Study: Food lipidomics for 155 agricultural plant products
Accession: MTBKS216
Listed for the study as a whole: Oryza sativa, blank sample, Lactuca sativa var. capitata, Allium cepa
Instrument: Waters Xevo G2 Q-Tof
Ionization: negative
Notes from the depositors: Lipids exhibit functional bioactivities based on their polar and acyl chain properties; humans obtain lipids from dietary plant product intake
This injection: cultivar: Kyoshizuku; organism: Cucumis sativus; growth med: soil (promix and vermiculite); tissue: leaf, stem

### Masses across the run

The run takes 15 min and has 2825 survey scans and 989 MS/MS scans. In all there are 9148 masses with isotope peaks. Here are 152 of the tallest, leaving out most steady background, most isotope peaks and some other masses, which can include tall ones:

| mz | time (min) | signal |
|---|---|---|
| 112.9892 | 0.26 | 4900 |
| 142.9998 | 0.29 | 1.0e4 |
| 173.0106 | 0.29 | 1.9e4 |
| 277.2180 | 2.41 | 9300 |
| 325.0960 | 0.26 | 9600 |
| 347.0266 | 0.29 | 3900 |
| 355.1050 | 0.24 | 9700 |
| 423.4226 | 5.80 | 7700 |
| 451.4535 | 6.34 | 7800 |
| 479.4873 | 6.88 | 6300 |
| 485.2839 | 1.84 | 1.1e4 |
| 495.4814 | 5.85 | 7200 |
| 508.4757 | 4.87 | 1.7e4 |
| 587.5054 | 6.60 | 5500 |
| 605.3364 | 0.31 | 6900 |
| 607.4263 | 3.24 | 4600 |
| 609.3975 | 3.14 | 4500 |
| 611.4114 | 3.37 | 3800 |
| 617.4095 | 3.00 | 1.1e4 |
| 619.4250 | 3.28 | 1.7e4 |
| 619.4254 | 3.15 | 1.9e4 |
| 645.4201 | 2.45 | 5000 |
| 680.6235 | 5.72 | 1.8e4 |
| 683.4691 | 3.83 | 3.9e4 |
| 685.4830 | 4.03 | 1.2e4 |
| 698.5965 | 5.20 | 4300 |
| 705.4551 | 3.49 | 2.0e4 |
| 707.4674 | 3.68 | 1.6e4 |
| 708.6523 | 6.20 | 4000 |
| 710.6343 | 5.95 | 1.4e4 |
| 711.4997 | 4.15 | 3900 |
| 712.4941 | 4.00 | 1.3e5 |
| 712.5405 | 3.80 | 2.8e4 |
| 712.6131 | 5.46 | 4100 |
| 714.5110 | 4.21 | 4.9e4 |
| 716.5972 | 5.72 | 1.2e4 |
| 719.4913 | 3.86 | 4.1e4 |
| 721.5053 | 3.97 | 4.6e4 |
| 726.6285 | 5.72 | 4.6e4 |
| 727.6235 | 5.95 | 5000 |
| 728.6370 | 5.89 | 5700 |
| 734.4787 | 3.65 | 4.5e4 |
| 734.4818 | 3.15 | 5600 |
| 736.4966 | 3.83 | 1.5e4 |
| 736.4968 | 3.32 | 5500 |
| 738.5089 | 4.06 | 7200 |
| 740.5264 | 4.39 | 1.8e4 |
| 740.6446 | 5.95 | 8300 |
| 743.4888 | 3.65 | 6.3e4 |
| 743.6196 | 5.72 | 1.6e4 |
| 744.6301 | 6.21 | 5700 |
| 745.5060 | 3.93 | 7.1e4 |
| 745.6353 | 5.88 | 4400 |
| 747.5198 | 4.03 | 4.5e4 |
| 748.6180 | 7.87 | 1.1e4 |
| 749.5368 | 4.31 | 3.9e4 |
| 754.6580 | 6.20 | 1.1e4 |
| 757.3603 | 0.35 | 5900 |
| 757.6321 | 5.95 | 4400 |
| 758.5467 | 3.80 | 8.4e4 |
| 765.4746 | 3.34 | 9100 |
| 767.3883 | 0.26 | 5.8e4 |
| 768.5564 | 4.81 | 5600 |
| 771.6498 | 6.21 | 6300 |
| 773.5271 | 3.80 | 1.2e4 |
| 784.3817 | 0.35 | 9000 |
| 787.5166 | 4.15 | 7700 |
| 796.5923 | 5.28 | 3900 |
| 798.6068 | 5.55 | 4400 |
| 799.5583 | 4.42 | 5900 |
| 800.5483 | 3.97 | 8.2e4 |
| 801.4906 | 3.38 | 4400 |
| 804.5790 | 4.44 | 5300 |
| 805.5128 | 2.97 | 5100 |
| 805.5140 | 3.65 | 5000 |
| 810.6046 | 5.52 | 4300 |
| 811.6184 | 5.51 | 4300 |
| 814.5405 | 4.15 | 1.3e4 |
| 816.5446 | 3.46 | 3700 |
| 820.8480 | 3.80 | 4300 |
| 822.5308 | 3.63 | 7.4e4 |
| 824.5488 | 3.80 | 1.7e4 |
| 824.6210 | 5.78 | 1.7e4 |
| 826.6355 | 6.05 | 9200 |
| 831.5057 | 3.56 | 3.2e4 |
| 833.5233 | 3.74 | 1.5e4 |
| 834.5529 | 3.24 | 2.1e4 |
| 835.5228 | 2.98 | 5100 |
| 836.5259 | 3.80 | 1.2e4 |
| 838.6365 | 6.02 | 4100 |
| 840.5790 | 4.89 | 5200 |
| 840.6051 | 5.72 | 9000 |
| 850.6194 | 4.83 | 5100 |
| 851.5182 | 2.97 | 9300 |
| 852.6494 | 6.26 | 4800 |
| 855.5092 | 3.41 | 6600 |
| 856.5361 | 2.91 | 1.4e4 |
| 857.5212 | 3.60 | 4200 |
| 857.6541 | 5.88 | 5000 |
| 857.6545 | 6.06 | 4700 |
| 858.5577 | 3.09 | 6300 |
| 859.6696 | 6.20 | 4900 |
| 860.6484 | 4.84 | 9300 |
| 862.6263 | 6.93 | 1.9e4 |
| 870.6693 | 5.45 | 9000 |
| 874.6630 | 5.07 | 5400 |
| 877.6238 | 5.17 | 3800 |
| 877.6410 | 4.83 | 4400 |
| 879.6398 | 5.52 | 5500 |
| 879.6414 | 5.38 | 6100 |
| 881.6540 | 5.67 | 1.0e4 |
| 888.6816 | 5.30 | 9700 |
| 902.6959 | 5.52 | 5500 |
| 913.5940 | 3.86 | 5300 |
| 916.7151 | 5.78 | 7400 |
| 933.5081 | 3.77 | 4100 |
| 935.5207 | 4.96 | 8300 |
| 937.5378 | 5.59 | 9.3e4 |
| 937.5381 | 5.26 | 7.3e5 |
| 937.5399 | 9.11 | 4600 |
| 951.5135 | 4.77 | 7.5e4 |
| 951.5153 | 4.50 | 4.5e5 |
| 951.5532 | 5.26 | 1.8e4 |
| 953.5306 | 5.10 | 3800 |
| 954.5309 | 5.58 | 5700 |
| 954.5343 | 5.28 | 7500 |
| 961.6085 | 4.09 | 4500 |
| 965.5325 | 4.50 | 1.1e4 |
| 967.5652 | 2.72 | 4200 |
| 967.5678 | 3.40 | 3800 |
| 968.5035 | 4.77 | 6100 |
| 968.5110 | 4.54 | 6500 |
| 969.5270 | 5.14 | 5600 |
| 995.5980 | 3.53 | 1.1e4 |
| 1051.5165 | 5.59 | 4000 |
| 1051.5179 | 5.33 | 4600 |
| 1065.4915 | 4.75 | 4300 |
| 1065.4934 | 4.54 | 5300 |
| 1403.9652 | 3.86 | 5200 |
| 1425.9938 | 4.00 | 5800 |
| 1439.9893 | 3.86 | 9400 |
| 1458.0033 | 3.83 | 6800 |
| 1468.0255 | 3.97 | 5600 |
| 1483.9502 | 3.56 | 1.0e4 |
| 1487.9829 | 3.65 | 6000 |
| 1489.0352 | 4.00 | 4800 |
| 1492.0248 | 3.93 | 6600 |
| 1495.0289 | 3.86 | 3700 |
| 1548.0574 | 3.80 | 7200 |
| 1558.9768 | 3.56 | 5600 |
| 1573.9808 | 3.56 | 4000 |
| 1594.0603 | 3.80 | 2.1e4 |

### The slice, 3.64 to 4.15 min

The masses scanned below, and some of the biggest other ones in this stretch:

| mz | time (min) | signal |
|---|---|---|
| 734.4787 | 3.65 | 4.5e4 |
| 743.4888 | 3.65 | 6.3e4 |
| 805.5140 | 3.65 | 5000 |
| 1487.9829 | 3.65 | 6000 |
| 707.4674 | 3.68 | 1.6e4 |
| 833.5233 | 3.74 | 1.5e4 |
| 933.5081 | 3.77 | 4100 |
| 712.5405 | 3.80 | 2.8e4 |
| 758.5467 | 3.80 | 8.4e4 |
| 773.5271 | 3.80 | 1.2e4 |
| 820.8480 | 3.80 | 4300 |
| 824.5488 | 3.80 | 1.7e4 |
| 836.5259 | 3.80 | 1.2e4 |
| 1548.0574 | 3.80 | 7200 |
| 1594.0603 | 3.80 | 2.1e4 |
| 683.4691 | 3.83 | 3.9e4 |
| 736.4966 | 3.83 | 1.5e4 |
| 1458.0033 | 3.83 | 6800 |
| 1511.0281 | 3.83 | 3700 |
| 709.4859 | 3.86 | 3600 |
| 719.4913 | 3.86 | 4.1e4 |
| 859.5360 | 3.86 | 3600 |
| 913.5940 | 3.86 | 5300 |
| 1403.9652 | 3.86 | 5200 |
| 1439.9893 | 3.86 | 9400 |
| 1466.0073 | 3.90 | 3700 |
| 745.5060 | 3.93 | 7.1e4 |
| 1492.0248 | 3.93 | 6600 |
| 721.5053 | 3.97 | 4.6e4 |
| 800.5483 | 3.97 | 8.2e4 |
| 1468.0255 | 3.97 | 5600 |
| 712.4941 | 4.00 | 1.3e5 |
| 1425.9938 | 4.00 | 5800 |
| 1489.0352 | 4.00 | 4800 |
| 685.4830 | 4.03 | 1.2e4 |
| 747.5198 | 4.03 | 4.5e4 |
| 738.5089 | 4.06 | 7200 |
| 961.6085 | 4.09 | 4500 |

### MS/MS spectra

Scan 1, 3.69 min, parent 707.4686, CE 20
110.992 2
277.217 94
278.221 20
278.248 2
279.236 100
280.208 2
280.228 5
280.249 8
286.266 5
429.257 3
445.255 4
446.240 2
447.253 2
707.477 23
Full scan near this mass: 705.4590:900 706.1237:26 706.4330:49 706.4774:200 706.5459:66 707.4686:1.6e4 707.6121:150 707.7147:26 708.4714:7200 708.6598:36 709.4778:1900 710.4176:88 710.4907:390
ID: Composition C40H68O8P-; not identified further. A better scan would help confirm this.

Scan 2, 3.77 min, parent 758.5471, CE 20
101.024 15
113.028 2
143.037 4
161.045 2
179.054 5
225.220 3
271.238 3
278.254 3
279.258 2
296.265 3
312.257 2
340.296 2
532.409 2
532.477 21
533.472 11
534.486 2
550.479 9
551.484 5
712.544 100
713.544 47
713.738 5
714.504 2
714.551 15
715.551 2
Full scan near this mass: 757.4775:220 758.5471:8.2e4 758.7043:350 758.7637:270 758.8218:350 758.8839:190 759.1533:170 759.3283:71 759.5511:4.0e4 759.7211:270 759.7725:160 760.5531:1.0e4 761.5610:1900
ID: Composition C41H76NO11-; not identified further. (p = 1.00).
Fragment ions: 101.024 C4H5O3-; 532.477 C34H62NO3-; 533.472 C38H61O-; 551.484 C38H63O2-; 713.544 C40H75NO9-•; 714.551 C40H76NO9- (loss of CO2)

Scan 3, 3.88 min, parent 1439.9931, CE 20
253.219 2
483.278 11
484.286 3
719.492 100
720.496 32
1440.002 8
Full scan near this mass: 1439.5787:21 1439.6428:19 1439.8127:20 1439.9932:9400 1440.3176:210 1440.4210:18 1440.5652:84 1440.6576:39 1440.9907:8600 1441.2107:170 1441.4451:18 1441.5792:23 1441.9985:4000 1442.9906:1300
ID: Tentative composition C76H145O20P2-. This ion alone may not settle the call. Some main peaks are unassigned, so the spectrum may be mixed.

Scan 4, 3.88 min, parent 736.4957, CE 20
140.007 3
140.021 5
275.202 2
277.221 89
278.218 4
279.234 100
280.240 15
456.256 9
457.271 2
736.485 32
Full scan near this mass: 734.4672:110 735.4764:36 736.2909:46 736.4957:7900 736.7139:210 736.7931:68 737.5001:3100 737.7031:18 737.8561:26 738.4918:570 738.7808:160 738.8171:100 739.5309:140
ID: Ion C41H71NO8P-, likely [M-H]- of C41H72NO8P; structure open.

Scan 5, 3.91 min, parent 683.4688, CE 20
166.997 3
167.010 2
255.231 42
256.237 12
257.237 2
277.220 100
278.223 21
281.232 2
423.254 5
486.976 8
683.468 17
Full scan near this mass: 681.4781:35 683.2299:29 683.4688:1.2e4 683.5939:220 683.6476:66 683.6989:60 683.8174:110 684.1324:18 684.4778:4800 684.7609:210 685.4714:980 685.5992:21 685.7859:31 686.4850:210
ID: Composition C38H68O8P-; not identified further. (p = 0.97). Likely class: Glycerophospholipids. A better scan would help confirm this.
Fragment ions: 277.220 C18H29O2-; 423.254 C20H40O7P-; 683.468 C38H68O8P- (precursor)

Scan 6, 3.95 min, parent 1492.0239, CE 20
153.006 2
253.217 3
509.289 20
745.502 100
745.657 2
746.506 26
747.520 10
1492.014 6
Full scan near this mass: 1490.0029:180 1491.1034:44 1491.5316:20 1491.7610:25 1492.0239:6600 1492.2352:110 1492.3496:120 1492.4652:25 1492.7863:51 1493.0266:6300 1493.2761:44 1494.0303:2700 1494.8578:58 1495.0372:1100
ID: Tentative composition C80H149O20P2-. This ion alone may not settle the call. Some main peaks are unassigned, so the spectrum may be mixed.

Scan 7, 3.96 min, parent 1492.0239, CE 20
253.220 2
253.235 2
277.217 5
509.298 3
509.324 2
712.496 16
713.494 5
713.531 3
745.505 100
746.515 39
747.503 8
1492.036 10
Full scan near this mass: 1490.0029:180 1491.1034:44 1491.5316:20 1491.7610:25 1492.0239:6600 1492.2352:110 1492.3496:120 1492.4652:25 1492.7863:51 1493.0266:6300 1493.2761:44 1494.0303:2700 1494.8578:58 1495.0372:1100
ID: Tentative composition C80H149O20P2-. This ion alone may not settle the call. Some main peaks are unassigned, so the spectrum may be mixed.

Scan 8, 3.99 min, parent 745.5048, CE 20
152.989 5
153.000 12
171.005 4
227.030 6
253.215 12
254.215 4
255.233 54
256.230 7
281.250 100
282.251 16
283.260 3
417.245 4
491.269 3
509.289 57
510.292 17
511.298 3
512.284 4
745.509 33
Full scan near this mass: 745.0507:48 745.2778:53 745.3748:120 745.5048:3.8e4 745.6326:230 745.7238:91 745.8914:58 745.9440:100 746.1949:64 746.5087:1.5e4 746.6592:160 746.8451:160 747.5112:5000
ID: Ion C40H74O10P-, likely [M-H]- of C40H75O10P; structure open. (p = 0.82). Likely class: Glycerophospholipids. A better scan would help confirm this.
Fragment ions: 255.233 C16H31O2-; 281.250 C18H33O2-; 509.289 C24H46O9P-; 745.509 C40H74O10P- (precursor)

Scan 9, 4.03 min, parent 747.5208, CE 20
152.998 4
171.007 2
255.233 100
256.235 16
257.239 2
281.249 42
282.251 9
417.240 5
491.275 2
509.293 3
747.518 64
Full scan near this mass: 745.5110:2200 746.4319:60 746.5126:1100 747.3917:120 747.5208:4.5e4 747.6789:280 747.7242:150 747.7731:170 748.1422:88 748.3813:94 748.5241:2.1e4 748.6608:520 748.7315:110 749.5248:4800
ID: Tentative composition C40H76O10P-.
Fragment ions: 255.233 C16H31O2-; 281.249 C18H33O2-; 417.240 C21H38O6P-; 747.518 C40H76O10P- (precursor)

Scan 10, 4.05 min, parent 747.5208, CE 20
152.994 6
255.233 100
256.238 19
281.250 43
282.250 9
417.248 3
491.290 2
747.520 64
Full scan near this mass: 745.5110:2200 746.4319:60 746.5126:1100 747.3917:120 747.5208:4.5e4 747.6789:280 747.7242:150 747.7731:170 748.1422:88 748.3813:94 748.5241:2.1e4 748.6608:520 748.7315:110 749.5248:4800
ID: Tentative composition C40H76O10P-.
Fragment ions: 255.233 C16H31O2-; 281.250 C18H33O2-; 747.520 C40H76O10P- (precursor)

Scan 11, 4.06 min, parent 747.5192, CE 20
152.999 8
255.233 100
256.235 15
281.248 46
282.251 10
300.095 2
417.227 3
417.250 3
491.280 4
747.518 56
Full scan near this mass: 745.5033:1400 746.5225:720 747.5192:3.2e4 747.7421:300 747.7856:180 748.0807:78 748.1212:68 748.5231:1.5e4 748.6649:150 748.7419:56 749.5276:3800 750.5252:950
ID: Tentative composition C40H76O10P-.
Fragment ions: 255.233 C16H31O2-; 281.248 C18H33O2-; 491.280 C24H44O8P-; 747.518 C40H76O10P- (precursor)

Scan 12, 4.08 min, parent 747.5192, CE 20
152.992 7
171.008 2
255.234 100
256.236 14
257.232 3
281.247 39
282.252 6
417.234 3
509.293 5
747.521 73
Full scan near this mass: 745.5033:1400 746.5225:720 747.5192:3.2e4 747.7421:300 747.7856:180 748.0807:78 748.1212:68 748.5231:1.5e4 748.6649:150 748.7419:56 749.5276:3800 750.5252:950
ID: Tentative composition C40H76O10P-.
Fragment ions: 255.234 C16H31O2-; 281.247 C18H33O2-; 509.293 C24H46O9P-; 747.521 C40H76O10P- (precursor)

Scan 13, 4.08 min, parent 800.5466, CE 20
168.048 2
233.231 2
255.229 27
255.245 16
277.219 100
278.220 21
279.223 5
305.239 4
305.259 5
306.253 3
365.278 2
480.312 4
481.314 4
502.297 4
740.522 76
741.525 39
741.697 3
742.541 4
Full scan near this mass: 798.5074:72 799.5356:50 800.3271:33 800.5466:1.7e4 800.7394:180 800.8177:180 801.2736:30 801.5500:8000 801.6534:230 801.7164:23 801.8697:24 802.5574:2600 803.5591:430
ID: Ion C43H79NO10P-, likely [M+HCOO]- of C42H78NO8P; structure open. (p = 0.92). Likely class: Glycerophospholipids. A better scan would help confirm this.
Fragment ions: 277.219 C18H29O2-; 740.522 C41H75NO8P- (loss of C2H4O2)

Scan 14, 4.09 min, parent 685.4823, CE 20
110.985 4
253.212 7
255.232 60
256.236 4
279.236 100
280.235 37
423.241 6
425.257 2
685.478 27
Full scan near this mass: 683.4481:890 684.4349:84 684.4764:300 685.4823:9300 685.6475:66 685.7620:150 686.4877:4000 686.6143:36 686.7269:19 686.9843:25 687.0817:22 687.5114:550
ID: Composition C38H70O8P-; not identified further. This ion alone may not settle the call. Some main peaks are unassigned, so the spectrum may be mixed.

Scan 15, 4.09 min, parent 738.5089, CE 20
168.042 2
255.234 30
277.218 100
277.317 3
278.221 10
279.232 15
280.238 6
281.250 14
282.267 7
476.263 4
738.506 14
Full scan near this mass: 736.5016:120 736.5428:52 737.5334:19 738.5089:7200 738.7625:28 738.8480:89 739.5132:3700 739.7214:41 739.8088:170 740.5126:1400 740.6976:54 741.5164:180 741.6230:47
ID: Ion C41H73NO8P-, likely [M-H]- of C41H74NO8P; structure open. (p = 0.92). Likely class: Glycerophospholipids. A better scan would help confirm this.
Fragment ions: 255.234 C16H31O2-; 277.218 C18H29O2-; 279.232 C18H31O2-; 281.250 C18H33O2-; 738.506 C41H73NO8P- (precursor)

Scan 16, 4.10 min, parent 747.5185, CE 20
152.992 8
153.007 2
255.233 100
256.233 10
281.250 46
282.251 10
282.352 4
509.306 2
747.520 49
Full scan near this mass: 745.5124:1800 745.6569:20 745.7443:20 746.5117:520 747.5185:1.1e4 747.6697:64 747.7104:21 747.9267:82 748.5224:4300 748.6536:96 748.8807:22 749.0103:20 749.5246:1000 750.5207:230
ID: Tentative composition C40H76O10P-.
Fragment ions: 255.233 C16H31O2-; 281.250 C18H33O2-; 747.520 C40H76O10P- (precursor)

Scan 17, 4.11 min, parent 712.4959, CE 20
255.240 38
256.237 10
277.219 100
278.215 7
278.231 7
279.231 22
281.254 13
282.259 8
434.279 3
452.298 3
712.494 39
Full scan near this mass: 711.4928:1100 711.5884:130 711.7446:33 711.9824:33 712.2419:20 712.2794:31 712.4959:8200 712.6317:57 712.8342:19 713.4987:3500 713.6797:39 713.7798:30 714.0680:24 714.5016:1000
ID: Ion C39H71NO8P-, likely [M-H]- of C39H72NO8P; structure open. (p = 0.93). Likely class: Glycerophospholipids. A better scan would help confirm this.
Ranked candidates for C39H72NO8P [M-H]-: CCC=CCC=CCC=CCCCCCCCC(=O)OCC(O)COP(=O)(O)OCCNC(=O)CCCCCCCCCCCCCCC, p=0.09; other, p=0.91
Fragment ions: 277.219 C18H29O2-; 712.494 C39H71NO8P- (precursor)

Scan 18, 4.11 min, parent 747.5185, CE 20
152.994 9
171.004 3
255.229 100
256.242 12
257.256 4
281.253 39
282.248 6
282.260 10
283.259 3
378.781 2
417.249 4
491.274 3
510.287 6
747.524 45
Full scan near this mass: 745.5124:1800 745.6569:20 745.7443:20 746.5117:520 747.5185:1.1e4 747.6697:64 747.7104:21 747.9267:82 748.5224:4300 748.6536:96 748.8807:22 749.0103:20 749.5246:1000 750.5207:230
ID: Composition C40H76O10P-; not identified further. A better scan would help confirm this. Some main peaks are unassigned, so the spectrum may be mixed.

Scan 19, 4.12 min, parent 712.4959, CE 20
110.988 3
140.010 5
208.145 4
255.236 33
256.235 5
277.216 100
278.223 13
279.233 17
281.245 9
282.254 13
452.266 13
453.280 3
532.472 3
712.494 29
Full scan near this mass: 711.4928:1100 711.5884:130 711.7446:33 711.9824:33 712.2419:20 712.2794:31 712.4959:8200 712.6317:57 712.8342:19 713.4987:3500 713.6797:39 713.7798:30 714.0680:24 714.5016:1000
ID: Ion C39H71NO8P-, likely [M-H]- of C39H72NO8P; structure open. (p = 0.93). Likely class: Glycerophospholipids. A better scan would help confirm this.
Ranked candidates for C39H72NO8P [M-H]-: CCC=CCC=CCC=CCCCCCCCC(=O)OCC(O)COP(=O)(O)OCCNC(=O)CCCCCCCCCCCCCCC, p=0.09; other, p=0.91
Fragment ions: 277.216 C18H29O2-; 279.233 C18H31O2-; 712.494 C39H71NO8P- (precursor)

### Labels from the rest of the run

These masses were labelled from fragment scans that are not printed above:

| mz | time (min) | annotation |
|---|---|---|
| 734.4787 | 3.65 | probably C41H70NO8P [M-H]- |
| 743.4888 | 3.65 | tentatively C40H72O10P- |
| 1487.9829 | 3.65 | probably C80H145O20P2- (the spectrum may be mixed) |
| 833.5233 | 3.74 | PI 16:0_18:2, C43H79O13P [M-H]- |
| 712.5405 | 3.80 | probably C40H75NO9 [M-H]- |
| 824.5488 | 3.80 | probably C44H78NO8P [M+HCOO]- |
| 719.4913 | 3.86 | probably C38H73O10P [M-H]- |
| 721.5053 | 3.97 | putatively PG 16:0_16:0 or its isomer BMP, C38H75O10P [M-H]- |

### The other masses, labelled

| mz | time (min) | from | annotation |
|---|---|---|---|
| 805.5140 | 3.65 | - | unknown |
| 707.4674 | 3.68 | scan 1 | probably C40H68O8P- |
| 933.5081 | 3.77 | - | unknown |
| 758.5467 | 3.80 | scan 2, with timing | probably [M+HCOO]- of the molecule that gives 712.5405 (C40H75NO9) |
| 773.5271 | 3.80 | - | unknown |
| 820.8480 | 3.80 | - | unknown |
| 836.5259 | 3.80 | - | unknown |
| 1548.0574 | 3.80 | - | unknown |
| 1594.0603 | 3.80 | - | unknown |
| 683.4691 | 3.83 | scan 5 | probably C38H68O8P- |
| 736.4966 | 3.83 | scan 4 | probably C41H72NO8P [M-H]- |
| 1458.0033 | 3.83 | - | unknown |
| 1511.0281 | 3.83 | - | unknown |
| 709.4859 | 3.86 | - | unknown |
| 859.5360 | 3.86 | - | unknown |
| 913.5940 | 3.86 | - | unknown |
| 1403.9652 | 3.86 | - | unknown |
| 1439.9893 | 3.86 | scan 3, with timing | probably [2M-H]- of the molecule that gives 719.4913 (C38H73O10P) |
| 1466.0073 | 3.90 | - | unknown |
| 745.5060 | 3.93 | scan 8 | probably C40H75O10P [M-H]- |
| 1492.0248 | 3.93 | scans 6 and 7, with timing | probably [2M-H]- of the molecule that gives 745.5060 (C40H75O10P) |
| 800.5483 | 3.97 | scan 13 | probably C42H78NO8P [M+HCOO]- |
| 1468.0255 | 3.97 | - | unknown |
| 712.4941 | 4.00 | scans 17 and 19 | probably C39H72NO8P [M-H]- |
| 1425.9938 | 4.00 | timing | probably [2M-H]- of the molecule that gives 712.4941 (C39H72NO8P) |
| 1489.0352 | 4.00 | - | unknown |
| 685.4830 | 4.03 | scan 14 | probably C38H70O8P- (the spectrum may be mixed) |
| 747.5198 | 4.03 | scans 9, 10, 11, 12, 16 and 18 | tentatively C40H76O10P- |
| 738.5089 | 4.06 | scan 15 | probably C41H74NO8P [M-H]- |
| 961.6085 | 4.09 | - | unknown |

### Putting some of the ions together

- At 3.80 min, 2 masses probably come from one molecule, C40H75NO9: 712.5405 [M-H]- and 758.5467 [M+HCOO]-.
- At 3.86 min, 2 masses probably come from one molecule, C38H73O10P: 719.4913 [M-H]- and 1439.9893 [2M-H]-.
- At 3.93 min, 2 masses probably come from one molecule, C40H75O10P: 745.5060 [M-H]- and 1492.0248 [2M-H]-.
- At 4.00 min, 2 masses probably come from one molecule, C39H72NO8P: 712.4941 [M-H]- and 1425.9938 [2M-H]-.